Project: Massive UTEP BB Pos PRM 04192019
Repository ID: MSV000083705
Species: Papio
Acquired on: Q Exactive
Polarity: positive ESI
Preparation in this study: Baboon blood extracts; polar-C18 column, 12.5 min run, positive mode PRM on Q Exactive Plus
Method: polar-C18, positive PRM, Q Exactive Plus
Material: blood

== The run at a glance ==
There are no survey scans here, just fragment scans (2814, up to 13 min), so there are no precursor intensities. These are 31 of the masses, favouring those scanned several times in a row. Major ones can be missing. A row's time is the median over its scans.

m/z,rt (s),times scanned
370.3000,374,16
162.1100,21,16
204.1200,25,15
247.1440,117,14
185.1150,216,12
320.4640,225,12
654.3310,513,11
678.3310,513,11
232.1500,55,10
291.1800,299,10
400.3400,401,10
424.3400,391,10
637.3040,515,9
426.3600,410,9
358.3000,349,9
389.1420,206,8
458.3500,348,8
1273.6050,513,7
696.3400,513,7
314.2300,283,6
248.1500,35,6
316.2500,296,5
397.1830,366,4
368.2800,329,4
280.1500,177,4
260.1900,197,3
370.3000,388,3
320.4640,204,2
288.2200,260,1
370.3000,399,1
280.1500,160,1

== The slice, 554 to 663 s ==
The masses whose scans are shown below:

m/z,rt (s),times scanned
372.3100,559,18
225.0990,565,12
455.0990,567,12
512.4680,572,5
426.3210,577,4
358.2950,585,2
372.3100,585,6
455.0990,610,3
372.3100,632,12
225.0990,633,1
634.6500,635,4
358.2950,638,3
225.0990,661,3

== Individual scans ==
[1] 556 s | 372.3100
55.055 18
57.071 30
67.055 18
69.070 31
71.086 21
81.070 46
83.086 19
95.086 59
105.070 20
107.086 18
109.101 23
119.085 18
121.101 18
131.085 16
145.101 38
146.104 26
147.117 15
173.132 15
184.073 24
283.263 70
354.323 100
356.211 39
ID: Tentative composition C21H42NO4+. A better scan would help confirm this. (p = 0.76)

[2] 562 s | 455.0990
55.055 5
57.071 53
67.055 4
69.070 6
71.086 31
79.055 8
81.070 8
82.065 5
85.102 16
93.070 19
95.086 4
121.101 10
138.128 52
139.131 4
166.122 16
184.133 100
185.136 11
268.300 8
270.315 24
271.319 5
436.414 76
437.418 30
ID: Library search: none. No confident formula. Small ions: 93.070 C7H9+, 85.102 C6H13+, 81.070 C6H9+, 71.086 C5H11+, 57.071 C4H9+.

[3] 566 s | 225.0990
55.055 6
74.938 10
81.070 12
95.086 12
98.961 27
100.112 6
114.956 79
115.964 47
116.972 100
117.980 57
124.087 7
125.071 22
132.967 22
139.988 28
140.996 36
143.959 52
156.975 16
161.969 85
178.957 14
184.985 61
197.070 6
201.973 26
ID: Reads as inorganic or metal-containing ion. A better scan would help confirm this. (p = 0.78)

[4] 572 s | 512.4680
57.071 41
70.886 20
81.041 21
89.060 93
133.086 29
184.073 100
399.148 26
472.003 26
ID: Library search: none. No confident formula. Small ions: 89.060 C4H9O2+, 57.071 C4H9+.

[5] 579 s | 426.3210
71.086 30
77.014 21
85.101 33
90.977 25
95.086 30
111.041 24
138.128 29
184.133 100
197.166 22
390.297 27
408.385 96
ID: Tentative composition C24H44NO5+. (p = 0.70).
Chance of each structure for C24H40O5 [M+NH4]+: heptadecyl 3,4,5-trihydroxybenzoate, CCCCCCCCCCCCCCCCCOC(=O)c1cc(O)c(O)c(O)c1 0.12; other 0.88

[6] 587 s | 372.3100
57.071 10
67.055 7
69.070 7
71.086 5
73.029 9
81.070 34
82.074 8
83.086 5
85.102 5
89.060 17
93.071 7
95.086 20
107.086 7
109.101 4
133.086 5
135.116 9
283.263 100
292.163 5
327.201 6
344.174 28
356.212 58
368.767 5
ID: Tentative composition C21H42NO4+. (p = 0.63)

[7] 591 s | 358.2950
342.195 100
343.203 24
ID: Tentative composition C20H40NO4+. Another ion of the same compound would help confirm this.

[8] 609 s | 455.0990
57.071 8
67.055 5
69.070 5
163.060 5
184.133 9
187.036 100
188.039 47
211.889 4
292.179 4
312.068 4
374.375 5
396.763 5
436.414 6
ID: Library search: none. No confident formula. Small ions: 67.055 C5H7+, 57.071 C4H9+.

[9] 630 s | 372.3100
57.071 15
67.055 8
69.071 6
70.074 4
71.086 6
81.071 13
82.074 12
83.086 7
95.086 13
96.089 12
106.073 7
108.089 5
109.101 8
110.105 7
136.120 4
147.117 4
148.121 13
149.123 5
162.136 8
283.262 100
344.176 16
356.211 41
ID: Tentative composition C21H42NO4+. (p = 0.63)

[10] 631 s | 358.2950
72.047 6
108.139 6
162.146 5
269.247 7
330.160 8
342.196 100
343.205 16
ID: Tentative composition C20H40NO4+. Another ion of the same compound would help confirm this.

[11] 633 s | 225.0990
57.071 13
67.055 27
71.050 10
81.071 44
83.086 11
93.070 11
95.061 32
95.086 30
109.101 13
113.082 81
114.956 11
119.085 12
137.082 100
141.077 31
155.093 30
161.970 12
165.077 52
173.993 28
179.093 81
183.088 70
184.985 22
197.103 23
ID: C9H13N4O3+; most likely C9H12N4O3 as [M+H]+. No structure assigned. A better scan would help confirm this. (p = 0.79)

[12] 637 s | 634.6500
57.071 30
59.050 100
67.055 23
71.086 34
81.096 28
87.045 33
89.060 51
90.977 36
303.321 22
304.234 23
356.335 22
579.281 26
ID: Tentative composition C42H84NO2+. A better scan would help confirm this. (p = 0.72)

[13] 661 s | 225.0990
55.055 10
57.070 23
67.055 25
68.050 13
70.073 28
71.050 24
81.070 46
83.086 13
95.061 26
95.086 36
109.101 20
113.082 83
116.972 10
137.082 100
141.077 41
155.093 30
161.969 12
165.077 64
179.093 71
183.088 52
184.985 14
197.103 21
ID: C9H13N4O3+; most likely C9H12N4O3 as [M+H]+. No structure assigned. A better scan would help confirm this. (p = 0.79)

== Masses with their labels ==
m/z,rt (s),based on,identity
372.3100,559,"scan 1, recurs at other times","tentatively C21H42NO4+ (perhaps background, or a peak's tail)"
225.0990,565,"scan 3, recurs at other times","probably an inorganic or metal-containing ion (perhaps background, or a peak's tail)"
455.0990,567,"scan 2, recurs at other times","unknown (perhaps background, or a peak's tail)"
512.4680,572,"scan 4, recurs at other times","unknown (perhaps background, or a peak's tail)"
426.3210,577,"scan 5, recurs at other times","tentatively C24H44NO5+ (perhaps background, or a peak's tail)"
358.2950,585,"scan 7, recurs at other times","tentatively C20H40NO4+ (perhaps background, or a peak's tail)"
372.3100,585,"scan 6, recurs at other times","tentatively C21H42NO4+ (perhaps background, or a peak's tail)"
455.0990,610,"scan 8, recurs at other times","unknown (perhaps background, or a peak's tail)"
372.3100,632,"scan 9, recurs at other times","tentatively C21H42NO4+ (perhaps background, or a peak's tail)"
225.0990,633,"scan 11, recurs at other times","probably C9H12N4O3 [M+H]+ (perhaps background, or a peak's tail)"
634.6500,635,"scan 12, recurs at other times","tentatively C42H84NO2+ (perhaps background, or a peak's tail)"
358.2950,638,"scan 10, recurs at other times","tentatively C20H40NO4+ (perhaps background, or a peak's tail)"
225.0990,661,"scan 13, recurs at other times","probably C9H12N4O3 [M+H]+ (perhaps background, or a peak's tail)"